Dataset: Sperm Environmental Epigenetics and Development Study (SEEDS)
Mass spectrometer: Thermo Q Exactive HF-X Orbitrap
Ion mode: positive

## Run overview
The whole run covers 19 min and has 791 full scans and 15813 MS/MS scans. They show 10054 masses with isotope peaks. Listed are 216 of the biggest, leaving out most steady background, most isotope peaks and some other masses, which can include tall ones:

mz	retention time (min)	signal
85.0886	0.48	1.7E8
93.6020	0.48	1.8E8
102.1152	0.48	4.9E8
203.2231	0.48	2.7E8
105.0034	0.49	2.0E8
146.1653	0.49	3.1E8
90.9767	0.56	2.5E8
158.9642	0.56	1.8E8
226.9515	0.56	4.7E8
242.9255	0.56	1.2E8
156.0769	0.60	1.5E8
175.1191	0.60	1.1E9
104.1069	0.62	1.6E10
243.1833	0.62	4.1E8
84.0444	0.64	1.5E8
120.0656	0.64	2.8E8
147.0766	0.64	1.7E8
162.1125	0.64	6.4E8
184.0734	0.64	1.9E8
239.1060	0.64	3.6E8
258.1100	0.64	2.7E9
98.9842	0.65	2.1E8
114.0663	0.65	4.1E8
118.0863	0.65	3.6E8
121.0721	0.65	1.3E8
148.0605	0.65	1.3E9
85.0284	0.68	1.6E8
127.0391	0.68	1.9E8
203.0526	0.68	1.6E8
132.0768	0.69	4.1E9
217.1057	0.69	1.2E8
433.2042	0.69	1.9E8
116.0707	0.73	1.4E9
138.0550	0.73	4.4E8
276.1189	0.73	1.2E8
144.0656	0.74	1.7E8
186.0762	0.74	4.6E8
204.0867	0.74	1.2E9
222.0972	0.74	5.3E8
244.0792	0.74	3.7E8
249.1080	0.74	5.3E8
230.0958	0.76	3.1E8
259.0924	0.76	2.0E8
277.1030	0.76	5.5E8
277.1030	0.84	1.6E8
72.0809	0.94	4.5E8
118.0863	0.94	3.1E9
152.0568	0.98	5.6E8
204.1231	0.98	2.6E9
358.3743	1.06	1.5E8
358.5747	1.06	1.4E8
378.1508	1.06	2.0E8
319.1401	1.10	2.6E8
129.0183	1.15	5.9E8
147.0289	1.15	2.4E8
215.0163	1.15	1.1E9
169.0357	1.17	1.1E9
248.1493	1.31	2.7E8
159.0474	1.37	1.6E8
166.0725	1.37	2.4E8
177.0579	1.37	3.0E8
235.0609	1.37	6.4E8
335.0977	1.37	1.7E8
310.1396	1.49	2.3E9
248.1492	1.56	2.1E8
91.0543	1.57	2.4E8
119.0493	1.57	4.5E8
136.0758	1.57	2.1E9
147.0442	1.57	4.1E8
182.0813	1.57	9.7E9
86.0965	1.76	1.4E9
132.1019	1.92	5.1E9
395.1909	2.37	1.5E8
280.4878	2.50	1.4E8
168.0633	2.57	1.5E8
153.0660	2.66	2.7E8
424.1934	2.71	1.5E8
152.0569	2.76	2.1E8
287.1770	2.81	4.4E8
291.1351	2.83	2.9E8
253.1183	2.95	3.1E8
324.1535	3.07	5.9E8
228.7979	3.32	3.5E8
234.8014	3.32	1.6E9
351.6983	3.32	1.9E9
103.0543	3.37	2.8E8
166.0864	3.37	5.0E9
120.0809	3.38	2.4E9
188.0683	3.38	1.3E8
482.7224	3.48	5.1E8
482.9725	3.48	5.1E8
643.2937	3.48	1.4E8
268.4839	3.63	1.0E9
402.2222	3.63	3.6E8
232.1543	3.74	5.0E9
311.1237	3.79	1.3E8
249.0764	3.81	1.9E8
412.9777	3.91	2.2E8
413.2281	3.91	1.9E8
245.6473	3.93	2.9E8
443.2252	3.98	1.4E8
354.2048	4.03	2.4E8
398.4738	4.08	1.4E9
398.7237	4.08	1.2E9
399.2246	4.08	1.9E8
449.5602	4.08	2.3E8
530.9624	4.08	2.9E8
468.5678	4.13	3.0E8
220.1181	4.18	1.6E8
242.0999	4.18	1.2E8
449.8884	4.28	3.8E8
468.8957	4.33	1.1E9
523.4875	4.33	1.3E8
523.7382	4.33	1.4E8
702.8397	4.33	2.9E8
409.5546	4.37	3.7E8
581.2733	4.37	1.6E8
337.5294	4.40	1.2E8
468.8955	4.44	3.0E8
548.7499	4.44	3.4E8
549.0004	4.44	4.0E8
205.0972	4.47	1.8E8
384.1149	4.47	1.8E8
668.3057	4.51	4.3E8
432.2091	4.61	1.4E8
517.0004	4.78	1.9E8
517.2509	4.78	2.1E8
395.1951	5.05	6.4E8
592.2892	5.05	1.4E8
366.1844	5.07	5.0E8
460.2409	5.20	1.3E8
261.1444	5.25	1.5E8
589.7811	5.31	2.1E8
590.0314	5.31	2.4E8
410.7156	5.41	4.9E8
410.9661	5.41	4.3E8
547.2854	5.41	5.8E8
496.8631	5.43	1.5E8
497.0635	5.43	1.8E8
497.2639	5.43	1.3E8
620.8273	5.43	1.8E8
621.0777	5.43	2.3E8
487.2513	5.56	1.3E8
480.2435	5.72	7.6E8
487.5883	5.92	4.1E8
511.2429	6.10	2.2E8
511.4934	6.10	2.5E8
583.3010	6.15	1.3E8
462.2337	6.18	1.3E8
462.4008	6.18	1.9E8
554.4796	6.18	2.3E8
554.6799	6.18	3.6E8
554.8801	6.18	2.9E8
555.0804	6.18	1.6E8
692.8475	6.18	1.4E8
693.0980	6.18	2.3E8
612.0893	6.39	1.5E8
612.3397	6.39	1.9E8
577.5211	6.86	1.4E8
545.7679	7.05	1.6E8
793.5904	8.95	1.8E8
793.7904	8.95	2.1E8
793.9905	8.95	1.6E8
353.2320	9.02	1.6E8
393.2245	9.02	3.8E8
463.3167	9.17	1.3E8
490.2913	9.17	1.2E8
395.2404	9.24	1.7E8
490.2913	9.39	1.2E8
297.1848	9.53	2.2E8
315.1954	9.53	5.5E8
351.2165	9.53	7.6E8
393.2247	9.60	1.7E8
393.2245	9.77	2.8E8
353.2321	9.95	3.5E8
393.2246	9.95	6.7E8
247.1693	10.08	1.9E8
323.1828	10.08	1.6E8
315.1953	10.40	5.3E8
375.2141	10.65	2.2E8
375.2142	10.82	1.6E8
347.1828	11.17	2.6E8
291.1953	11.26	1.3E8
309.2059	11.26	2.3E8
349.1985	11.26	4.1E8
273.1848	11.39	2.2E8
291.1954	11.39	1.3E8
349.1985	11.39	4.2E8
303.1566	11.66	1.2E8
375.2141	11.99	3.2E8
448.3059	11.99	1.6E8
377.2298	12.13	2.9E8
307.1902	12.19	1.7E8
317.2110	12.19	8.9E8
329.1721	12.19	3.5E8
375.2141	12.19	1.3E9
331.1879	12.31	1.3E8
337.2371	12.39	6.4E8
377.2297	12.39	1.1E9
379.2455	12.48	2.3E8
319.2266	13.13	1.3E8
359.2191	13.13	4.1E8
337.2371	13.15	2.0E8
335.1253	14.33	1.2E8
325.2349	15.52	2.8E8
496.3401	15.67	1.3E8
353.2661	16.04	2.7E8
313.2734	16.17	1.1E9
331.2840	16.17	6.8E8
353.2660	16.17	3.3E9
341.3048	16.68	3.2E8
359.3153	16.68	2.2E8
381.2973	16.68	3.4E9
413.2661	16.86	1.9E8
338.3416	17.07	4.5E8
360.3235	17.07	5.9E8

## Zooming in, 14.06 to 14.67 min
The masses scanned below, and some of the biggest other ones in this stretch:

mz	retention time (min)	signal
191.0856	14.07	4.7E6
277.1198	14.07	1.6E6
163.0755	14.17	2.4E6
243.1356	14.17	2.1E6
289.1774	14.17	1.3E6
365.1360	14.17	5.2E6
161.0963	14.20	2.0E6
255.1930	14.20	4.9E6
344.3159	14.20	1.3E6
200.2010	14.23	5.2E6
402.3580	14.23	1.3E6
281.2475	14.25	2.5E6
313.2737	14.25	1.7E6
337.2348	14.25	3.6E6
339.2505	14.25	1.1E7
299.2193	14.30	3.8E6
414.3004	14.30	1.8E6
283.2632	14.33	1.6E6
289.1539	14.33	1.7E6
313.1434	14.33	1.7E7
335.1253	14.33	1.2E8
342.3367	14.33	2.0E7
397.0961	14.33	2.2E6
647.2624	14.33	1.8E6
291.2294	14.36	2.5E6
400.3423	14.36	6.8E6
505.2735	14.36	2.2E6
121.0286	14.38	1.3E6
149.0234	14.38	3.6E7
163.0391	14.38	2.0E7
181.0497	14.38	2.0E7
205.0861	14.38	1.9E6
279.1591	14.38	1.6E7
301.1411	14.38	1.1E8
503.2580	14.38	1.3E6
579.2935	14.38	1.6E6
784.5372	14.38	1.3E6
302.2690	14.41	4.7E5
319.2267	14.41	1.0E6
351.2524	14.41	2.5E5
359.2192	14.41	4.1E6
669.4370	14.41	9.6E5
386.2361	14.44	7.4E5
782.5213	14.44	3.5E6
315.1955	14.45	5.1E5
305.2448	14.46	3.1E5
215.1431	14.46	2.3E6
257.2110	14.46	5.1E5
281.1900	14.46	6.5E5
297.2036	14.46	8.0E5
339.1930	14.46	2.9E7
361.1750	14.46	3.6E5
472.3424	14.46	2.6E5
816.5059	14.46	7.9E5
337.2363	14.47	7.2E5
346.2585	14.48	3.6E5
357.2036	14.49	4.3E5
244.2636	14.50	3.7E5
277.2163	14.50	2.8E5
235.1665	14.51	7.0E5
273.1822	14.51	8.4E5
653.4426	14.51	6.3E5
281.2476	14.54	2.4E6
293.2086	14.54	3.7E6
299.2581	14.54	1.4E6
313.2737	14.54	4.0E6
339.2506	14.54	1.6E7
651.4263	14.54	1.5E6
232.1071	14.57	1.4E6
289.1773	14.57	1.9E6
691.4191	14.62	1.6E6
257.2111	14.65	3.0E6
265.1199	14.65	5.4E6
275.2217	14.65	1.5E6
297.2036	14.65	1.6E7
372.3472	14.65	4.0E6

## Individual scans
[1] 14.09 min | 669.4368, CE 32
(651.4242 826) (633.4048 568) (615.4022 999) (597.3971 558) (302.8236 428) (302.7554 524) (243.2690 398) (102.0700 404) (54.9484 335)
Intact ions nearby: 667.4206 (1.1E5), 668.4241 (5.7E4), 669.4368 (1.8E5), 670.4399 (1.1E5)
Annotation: Assigned product ions: 651.4242 C40H59O7+, 243.2690 C16H35O+. Ion formula probably C40H61O8+.

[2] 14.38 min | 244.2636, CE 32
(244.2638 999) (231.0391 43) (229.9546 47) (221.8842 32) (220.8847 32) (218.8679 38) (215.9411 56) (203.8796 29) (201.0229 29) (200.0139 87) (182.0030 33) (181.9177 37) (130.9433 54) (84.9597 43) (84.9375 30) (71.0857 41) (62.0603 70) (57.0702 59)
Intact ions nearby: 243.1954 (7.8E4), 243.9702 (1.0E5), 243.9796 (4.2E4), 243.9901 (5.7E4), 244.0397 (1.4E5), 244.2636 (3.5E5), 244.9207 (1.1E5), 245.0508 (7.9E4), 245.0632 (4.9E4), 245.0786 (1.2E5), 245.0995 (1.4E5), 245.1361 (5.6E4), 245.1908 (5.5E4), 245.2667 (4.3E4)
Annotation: Fragments: 62.0603 C2H8NO+, 57.0702 C4H9+. C15H34NO+; most likely C15H33NO as [M+H]+. No structure assigned. The spectrum may be mixed.

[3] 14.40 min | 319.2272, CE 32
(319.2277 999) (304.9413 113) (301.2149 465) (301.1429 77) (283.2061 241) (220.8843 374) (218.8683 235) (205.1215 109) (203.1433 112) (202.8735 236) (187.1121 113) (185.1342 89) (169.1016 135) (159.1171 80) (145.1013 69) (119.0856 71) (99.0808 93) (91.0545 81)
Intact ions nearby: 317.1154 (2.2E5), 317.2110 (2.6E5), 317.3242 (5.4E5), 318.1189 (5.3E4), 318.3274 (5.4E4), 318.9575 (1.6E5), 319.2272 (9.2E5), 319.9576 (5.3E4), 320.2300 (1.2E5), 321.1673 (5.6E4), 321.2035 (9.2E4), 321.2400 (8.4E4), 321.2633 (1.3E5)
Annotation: Fragments: 283.2061 C20H27O+, 203.1433 C14H19O+, 187.1121 C13H15O+, 169.1016 C13H13+, 99.0808 C6H11O+, 91.0545 C7H7+. The ion is C20H31O3+.

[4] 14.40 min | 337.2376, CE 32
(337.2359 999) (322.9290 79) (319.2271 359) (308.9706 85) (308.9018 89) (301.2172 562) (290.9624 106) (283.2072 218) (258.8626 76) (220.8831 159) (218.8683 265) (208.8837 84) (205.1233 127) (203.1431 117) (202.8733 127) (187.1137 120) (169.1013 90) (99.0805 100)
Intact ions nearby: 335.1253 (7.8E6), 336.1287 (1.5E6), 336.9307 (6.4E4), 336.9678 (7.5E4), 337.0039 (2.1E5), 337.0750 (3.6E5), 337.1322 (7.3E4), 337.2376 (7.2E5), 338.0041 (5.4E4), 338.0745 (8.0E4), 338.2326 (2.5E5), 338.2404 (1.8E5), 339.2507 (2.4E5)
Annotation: Assigned ions: 319.2271 C20H31O3+, 301.2172 C20H29O2+, 205.1233 C13H17O2+, 203.1431 C14H19O+, 169.1013 C13H13+, 99.0805 C6H11O+. C20H33O4+; most likely C20H32O4 as [M+H]+. No structure assigned. Confidence 0.84. The spectrum may be mixed.
Candidates for C20H32O4 [M+H]+, with the chance of each: Prostaglandin A1, CCCCCC(O)C=CC1C=CC(=O)C1CCCCCCC(=O)O: 0.15; Bicyclo Prostaglandin E1, CCCCC1C(=O)CCC2C(CCCCCCC(=O)O)C(=O)CC12: 0.15; not listed: 0.70

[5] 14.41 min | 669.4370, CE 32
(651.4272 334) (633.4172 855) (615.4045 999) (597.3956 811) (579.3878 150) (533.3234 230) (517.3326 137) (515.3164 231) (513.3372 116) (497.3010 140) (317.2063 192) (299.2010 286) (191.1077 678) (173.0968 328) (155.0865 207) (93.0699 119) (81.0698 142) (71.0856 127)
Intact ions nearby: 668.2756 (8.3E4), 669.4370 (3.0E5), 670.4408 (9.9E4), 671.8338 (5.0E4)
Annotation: Ion formula probably C40H61O8+. Confidence 0.80.

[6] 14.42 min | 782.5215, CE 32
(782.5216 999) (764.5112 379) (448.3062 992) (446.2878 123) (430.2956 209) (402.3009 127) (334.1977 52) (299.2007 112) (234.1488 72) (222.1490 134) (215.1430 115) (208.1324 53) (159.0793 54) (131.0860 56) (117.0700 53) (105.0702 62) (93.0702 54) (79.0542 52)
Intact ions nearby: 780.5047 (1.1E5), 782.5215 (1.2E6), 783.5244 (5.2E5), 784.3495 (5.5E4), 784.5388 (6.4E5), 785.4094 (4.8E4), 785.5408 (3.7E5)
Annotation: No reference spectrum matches. No confident formula. Mass differences fit H2O to 764.5112. Small ions: 131.0860 C10H11+, 117.0700 C9H9+, 105.0702 C8H9+, 93.0702 C7H9+, 79.0542 C6H7+.

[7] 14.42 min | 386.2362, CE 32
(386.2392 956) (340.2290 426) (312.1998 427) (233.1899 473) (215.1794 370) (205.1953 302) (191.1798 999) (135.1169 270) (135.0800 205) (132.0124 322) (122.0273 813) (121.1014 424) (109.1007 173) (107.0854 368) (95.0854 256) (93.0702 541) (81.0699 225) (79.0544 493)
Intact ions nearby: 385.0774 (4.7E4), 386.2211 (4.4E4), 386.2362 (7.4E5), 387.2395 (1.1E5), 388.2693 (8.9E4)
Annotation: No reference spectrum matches. Formula candidates: C20H36NO4S+ 0.78. Top candidate: [M+H]+ of C20H35NO4S. Under C20H36NO4S+: fragment formulas: 312.1998 C17H30NO2S+, 233.1899 C16H25O+, 191.1798 C14H23+, 122.0273 C3H8NO2S+, 93.0702 C7H9+, 79.0544 C6H7+.

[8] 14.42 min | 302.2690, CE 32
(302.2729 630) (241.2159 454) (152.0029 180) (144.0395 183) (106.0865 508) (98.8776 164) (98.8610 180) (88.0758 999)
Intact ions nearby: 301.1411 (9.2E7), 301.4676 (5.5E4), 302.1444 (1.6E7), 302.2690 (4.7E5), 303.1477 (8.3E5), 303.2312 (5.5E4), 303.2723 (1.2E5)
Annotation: Fragments: 241.2159 C15H29O2+, 106.0865 C4H12NO2+, 88.0758 C4H10NO+. C17H36NO3+; most likely C17H35NO3 as [M+H]+. No structure assigned. Confidence 0.96. Class: Fatty Acyls.
Candidates for C17H35NO3 [M+H]+, with the chance of each: N,N-bis(2-hydroxyethyl)tridecanamide, CCCCCCCCCCCCC(=O)N(CCO)CCO: 0.48; 2-(2-hydroxyethylamino)ethyl tridecanoate, CCCCCCCCCCCCC(=O)OCCNCCO: 0.06; not listed: 0.46

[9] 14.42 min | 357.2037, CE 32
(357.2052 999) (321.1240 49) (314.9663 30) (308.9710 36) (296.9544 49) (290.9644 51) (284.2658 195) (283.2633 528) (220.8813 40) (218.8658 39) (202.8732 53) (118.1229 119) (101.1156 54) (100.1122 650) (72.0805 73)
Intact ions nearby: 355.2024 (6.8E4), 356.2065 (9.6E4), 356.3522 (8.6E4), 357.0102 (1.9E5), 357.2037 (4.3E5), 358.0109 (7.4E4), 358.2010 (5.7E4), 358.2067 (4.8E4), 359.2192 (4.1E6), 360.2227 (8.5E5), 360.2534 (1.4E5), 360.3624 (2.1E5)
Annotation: Ion formula probably C20H30NaO4+. Another ion of the same compound would help confirm this.

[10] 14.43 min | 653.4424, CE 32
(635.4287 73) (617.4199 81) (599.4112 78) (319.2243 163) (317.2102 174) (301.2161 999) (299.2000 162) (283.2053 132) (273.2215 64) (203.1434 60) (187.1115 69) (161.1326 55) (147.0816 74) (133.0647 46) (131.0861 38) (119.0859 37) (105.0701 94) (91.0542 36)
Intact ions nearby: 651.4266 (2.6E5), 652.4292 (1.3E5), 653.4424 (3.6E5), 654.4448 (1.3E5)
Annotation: Peaks explained: 301.2161 C20H29O2+, 299.2000 C20H27O2+, 283.2053 C20H27O+. Ion formula probably C40H61O7+. Confidence 0.57.

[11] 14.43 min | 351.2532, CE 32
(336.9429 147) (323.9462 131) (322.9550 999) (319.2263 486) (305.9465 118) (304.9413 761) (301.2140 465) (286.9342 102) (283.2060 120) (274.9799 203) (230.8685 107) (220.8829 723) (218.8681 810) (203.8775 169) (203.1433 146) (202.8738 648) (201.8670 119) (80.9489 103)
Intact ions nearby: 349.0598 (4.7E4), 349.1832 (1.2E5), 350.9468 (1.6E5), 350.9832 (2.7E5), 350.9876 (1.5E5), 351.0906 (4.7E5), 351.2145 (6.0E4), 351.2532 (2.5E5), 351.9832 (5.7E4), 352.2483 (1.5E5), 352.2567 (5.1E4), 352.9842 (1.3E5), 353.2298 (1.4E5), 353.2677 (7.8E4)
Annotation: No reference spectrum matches. No confident formula. Mass differences fit CH4O to 319.2263. The spectrum may be mixed.

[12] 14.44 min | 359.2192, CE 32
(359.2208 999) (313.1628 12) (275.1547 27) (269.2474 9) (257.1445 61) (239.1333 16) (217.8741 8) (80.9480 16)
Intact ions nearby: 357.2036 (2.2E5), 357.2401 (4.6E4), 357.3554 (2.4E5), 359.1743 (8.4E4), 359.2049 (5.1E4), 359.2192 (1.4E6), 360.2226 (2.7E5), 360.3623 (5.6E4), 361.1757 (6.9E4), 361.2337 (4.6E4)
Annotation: The ion is C20H32NaO4+. Another ion of the same compound would help confirm this.

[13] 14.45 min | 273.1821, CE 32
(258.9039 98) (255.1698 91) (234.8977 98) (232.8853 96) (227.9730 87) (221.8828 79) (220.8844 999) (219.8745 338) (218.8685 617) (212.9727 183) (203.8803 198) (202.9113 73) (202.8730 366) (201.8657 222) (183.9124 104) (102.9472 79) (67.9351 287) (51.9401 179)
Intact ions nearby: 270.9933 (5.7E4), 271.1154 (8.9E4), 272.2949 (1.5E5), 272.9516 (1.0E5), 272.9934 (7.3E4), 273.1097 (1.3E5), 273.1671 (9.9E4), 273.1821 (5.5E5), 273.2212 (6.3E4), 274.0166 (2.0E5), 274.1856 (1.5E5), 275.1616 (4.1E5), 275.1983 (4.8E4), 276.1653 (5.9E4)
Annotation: Likely inorganic or metal-containing ion. Confidence 0.80.

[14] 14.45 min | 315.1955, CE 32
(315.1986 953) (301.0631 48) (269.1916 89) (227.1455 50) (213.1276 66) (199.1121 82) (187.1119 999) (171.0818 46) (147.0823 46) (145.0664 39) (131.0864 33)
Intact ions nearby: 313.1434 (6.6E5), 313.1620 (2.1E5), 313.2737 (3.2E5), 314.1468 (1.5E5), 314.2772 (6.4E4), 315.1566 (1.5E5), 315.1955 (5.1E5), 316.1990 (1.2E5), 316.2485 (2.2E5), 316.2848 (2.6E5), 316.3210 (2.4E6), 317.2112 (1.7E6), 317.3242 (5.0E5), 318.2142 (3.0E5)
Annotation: Fragment formulas: 213.1276 C15H17O+, 199.1121 C14H15O+, 187.1119 C13H15O+, 131.0864 C10H11+. [M+H]+ of 1,4a-dimethyl-9-oxo-7-propan-2-yl-3,4,10,10a-tetrahydro-2H-phenanthrene-1-carboxylic acid (C20H26O3); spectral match. CC(C)c1ccc2c(c1)C(=O)CC1C(C)(C(=O)O)CCCC21C. Class: Prenol lipids.

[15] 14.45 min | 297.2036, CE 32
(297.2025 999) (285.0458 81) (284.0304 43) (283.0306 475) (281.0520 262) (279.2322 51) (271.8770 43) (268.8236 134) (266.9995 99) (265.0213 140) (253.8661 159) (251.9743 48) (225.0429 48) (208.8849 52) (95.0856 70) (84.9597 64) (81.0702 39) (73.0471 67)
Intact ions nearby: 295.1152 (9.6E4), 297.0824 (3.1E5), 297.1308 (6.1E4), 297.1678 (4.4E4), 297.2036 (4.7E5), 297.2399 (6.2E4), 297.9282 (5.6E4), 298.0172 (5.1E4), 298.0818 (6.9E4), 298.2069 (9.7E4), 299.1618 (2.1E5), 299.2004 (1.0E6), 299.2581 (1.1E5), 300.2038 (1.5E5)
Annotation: Likely siloxane background ion. This scan alone may not settle the call. Confidence 0.93. The spectrum may be mixed.

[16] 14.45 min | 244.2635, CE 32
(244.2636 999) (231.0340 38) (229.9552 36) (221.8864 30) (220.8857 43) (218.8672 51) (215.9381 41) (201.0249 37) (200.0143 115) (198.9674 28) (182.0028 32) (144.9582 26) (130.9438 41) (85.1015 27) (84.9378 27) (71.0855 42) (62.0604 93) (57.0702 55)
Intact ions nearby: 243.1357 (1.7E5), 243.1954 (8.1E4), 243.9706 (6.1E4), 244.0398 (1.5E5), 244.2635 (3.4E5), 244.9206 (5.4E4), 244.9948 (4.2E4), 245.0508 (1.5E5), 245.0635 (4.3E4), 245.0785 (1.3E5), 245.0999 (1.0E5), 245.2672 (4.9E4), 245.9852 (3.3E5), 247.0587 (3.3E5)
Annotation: Assigned product ions: 85.1015 C6H13+, 71.0855 C5H11+, 62.0604 C2H8NO+, 57.0702 C4H9+. C15H34NO+; most likely C15H33NO as [M+H]+. No structure assigned.

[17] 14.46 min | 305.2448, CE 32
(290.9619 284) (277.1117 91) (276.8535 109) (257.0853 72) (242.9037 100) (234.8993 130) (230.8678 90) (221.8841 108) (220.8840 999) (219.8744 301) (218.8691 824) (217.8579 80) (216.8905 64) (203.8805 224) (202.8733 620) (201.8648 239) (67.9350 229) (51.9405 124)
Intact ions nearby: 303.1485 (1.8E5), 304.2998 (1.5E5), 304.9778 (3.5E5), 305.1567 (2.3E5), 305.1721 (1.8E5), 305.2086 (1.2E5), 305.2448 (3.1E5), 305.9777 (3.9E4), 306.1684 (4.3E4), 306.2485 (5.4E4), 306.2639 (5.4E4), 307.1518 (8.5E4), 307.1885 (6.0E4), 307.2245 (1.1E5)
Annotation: The ion is C18H34NaO2+. Another ion of the same compound would help confirm this. Some main peaks are unassigned, so the spectrum may be mixed. The spectrum may be mixed.

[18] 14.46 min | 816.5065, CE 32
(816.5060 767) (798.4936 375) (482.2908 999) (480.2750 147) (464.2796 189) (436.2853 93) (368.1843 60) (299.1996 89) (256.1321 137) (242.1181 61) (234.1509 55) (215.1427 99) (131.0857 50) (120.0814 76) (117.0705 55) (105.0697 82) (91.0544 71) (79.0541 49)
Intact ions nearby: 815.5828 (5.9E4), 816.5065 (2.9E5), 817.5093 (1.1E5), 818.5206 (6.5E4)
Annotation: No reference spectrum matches. No confident formula. Small ions: 131.0857 C10H11+, 120.0814 C8H10N+, 117.0705 C9H9+, 105.0697 C8H9+, 91.0544 C7H7+.

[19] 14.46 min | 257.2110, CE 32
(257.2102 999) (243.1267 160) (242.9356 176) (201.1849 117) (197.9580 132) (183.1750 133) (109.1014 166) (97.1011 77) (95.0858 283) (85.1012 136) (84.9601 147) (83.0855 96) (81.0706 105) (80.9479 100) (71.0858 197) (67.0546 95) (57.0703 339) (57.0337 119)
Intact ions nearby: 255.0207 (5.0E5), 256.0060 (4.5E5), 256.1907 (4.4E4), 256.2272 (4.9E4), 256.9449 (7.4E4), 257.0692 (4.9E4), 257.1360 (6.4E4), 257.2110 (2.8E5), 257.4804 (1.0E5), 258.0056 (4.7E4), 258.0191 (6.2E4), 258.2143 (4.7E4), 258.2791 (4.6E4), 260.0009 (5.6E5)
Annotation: Peaks explained: 95.0858 C7H11+, 71.0858 C5H11+, 57.0703 C4H9+. Likely the lipid MG 12:0 (C15H30O4, [M+H-H2O]+). Confidence 0.81. The spectrum may be mixed.

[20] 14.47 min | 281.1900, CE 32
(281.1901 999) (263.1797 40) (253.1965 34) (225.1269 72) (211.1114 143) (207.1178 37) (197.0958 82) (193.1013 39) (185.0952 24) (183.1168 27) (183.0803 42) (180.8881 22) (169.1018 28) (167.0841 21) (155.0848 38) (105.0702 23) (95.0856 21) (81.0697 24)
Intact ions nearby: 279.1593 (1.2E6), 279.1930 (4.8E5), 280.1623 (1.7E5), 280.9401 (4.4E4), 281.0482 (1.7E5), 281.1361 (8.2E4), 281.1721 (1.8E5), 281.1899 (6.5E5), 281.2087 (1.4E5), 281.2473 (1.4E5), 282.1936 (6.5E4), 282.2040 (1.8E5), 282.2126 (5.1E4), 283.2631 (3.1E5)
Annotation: Fragment formulas: 211.1114 C15H15O+, 197.0958 C14H13O+. The ion is C20H25O+. Possibly formed in the source. Confidence 0.97.

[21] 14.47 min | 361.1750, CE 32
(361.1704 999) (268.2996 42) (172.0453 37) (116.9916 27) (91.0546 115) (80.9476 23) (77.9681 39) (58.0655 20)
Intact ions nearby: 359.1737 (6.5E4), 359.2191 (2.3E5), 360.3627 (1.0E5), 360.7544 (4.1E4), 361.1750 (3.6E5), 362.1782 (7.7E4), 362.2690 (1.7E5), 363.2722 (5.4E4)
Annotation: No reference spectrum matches. No confident formula. Small ions: 91.0546 C7H7+, 58.0655 C3H8N+. Commonly read as 91.0546 (benzyl or tropylium), though other structures fit.

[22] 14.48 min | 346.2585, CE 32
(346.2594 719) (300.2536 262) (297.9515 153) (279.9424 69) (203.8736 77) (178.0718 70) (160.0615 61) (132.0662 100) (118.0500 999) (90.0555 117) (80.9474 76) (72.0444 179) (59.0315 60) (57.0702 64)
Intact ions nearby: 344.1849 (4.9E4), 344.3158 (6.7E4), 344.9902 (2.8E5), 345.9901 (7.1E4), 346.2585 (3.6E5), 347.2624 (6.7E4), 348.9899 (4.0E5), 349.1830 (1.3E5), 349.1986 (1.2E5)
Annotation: Fragments: 300.2536 C17H34NO3+, 118.0500 C4H8NO3+. C18H36NO5+; most likely C18H35NO5 as [M+H]+. No structure assigned. Confidence 0.99. Class: Carboxylic acids and derivatives.
Candidates for C18H35NO5 [M+H]+, with the chance of each: 2-[(3-dodecoxy-3-oxopropyl)amino]-3-hydroxypropanoic acid, CCCCCCCCCCCCOC(=O)CCNC(CO)C(=O)O: 0.48; not listed: 0.52

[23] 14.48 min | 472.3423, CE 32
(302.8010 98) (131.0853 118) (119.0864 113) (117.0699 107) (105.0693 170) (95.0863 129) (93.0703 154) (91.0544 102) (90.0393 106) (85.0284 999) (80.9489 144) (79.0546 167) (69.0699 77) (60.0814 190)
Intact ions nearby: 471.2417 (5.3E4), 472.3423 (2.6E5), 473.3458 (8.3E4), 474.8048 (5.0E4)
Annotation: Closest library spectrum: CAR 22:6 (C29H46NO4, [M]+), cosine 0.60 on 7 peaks; too weak to name it. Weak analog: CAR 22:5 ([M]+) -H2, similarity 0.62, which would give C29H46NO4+. Formula candidates: C29H46NO4+ 0.81. Under C29H46NO4+: assigned product ions: 105.0693 C8H9+, 85.0284 C4H5O2+, 60.0814 C3H10N+.

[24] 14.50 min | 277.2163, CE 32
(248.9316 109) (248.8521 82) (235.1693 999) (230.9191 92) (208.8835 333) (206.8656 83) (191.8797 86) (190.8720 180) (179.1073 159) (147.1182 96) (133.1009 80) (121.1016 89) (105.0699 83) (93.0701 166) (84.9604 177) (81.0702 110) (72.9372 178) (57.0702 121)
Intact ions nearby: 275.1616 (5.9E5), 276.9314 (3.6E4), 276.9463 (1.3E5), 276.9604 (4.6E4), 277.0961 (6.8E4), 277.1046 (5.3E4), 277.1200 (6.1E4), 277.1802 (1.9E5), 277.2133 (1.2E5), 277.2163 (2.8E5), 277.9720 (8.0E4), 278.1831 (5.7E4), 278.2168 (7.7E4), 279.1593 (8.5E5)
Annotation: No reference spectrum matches. No confident formula. Mass differences fit C3H6 to 235.1693. Small ions: 121.1016 C9H13+, 105.0699 C8H9+, 93.0701 C7H9+, 81.0702 C6H9+, 57.0702 C4H9+. The spectrum may be mixed.

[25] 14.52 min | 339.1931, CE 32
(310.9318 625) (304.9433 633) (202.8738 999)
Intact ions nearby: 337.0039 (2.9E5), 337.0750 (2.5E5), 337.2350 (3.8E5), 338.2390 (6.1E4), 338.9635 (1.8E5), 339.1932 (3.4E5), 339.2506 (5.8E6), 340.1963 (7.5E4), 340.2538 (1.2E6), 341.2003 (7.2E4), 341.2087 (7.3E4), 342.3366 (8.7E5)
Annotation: The ion is C20H28NaO3+. Another ion of the same compound would help confirm this. The spectrum may be mixed.

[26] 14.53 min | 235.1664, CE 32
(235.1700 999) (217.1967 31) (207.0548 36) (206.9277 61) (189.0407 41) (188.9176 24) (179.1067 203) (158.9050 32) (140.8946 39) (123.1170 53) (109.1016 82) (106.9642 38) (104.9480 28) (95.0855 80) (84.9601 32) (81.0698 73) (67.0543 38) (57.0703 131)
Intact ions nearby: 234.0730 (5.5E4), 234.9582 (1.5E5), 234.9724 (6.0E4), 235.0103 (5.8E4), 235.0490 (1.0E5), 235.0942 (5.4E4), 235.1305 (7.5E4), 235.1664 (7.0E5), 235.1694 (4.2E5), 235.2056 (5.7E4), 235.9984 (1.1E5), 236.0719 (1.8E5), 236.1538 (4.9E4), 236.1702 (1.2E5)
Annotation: Peaks explained: 179.1067 C11H15O2+, 123.1170 C9H15+, 109.1016 C8H13+, 95.0855 C7H11+, 81.0698 C6H9+, 57.0703 C4H9+. The ion is C15H23O2+. Confidence 0.92.
Candidates for C15H22O2 [M+H]+, with the chance of each: 3,5-Ditert-butyl-4-hydroxybenzaldehyde, CC(C)(C)c1cc(C=O)cc(C(C)(C)C)c1O: 0.07; 3,5-Di-tert-butylsalicylaldehyde, CC(C)(C)c1cc(C=O)c(O)c(C(C)(C)C)c1: 0.04; not listed: 0.89

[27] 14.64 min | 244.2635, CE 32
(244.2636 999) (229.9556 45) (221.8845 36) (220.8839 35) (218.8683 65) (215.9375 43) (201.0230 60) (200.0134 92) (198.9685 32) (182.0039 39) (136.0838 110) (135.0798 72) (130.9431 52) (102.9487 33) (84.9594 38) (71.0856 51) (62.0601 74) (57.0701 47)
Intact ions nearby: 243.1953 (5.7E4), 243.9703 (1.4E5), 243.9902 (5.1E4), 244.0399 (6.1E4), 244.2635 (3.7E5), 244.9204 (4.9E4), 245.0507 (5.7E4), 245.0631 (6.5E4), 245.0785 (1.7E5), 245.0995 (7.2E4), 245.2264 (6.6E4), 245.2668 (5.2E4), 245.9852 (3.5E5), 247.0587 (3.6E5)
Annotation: Fragment formulas: 71.0856 C5H11+, 62.0601 C2H8NO+, 57.0701 C4H9+. Ion formula probably C15H34NO+.

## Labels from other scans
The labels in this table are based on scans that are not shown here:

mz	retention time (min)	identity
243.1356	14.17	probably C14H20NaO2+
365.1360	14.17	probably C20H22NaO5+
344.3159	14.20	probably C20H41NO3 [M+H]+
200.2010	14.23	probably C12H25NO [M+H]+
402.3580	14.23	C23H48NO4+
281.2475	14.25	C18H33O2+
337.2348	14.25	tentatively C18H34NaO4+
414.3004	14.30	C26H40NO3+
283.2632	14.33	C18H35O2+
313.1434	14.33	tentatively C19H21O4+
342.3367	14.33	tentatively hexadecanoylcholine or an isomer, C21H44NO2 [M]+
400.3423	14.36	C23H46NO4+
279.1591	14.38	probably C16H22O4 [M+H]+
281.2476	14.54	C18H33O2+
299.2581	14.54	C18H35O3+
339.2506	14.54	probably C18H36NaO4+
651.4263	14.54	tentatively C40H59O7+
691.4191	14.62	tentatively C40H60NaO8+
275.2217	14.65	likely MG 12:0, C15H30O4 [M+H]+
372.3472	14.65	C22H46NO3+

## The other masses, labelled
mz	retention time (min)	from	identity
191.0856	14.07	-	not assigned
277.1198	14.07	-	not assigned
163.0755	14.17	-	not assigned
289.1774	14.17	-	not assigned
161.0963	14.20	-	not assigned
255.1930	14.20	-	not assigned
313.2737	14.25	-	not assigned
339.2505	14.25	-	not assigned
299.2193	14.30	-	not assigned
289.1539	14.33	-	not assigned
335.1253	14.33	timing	probably [M+Na]+ of the molecule that gives 313.1434 (tentatively C19H20O4)
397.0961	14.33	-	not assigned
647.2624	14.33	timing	probably [2M+Na]+ of the molecule that gives 313.1434 (tentatively C19H20O4)
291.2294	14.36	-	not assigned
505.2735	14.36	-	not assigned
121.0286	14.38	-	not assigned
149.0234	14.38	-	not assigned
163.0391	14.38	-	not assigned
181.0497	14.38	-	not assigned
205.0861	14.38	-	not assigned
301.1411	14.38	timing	probably [M+Na]+ of the molecule that gives 279.1591 (C16H22O4)
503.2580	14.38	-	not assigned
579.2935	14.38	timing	probably [2M+Na]+ of the molecule that gives 279.1591 (C16H22O4)
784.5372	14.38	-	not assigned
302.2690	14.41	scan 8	probably C17H35NO3 [M+H]+
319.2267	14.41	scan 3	probably C20H31O3+
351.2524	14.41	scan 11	not assigned
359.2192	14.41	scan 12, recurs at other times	probably C20H32NaO4+ (perhaps background, or a peak's tail)
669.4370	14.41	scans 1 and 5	tentatively C40H61O8+
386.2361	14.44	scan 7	not assigned
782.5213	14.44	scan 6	not assigned
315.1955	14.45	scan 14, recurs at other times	putatively 1,4a-dimethyl-9-oxo-7-propan-2-yl-3,4,10,10a-tetrahydro-2H-phenanthrene-1-carboxylic acid, C20H26O3 [M+H]+ (perhaps background, or a peak's tail)
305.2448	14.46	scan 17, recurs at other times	probably C18H34NaO2+ (the spectrum may be mixed) (perhaps background, or a peak's tail)
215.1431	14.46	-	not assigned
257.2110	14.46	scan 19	likely MG 12:0, C15H30O4 [M+H-H2O]+ (the spectrum may be mixed)
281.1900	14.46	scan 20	C20H25O+
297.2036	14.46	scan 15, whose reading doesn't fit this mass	not assigned
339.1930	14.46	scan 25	probably C20H28NaO3+ (the spectrum may be mixed)
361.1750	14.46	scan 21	not assigned
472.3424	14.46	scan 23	not assigned
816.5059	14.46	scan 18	not assigned
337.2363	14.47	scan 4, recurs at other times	probably C20H32O4 [M+H]+ (the spectrum may be mixed) (perhaps background, or a peak's tail)
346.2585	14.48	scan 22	probably C18H35NO5 [M+H]+
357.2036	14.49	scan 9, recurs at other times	tentatively C20H30NaO4+ (perhaps background, or a peak's tail)
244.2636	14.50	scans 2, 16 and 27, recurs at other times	probably C15H33NO [M+H]+ (the spectrum may be mixed) (perhaps background, or a peak's tail)
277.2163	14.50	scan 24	not assigned
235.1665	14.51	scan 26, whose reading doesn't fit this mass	not assigned
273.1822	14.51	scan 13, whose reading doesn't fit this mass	not assigned
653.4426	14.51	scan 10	tentatively C40H61O7+
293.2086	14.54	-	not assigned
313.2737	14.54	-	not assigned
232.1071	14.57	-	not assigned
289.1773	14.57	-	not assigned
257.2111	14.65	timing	probably [M+H-H2O]+ of the molecule that gives 275.2217 (likely MG 12:0)
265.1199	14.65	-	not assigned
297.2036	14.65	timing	probably [M+Na]+ of the molecule that gives 275.2217 (likely MG 12:0)

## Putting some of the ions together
- At 14.33 min, 3 masses probably come from one molecule, C19H20O4: 313.1434 [M+H]+, 335.1253 [M+Na]+ and 647.2624 [2M+Na]+.
- At 14.38 min, 3 masses probably come from one molecule, C16H22O4: 279.1591 [M+H]+, 301.1411 [M+Na]+ and 579.2935 [2M+Na]+.
- At 14.65 min, 3 masses probably come from one molecule, likely MG 12:0 (C15H30O4): 275.2217 [M+H]+, 297.2036 [M+Na]+ and 257.2111 [M+H-H2O]+.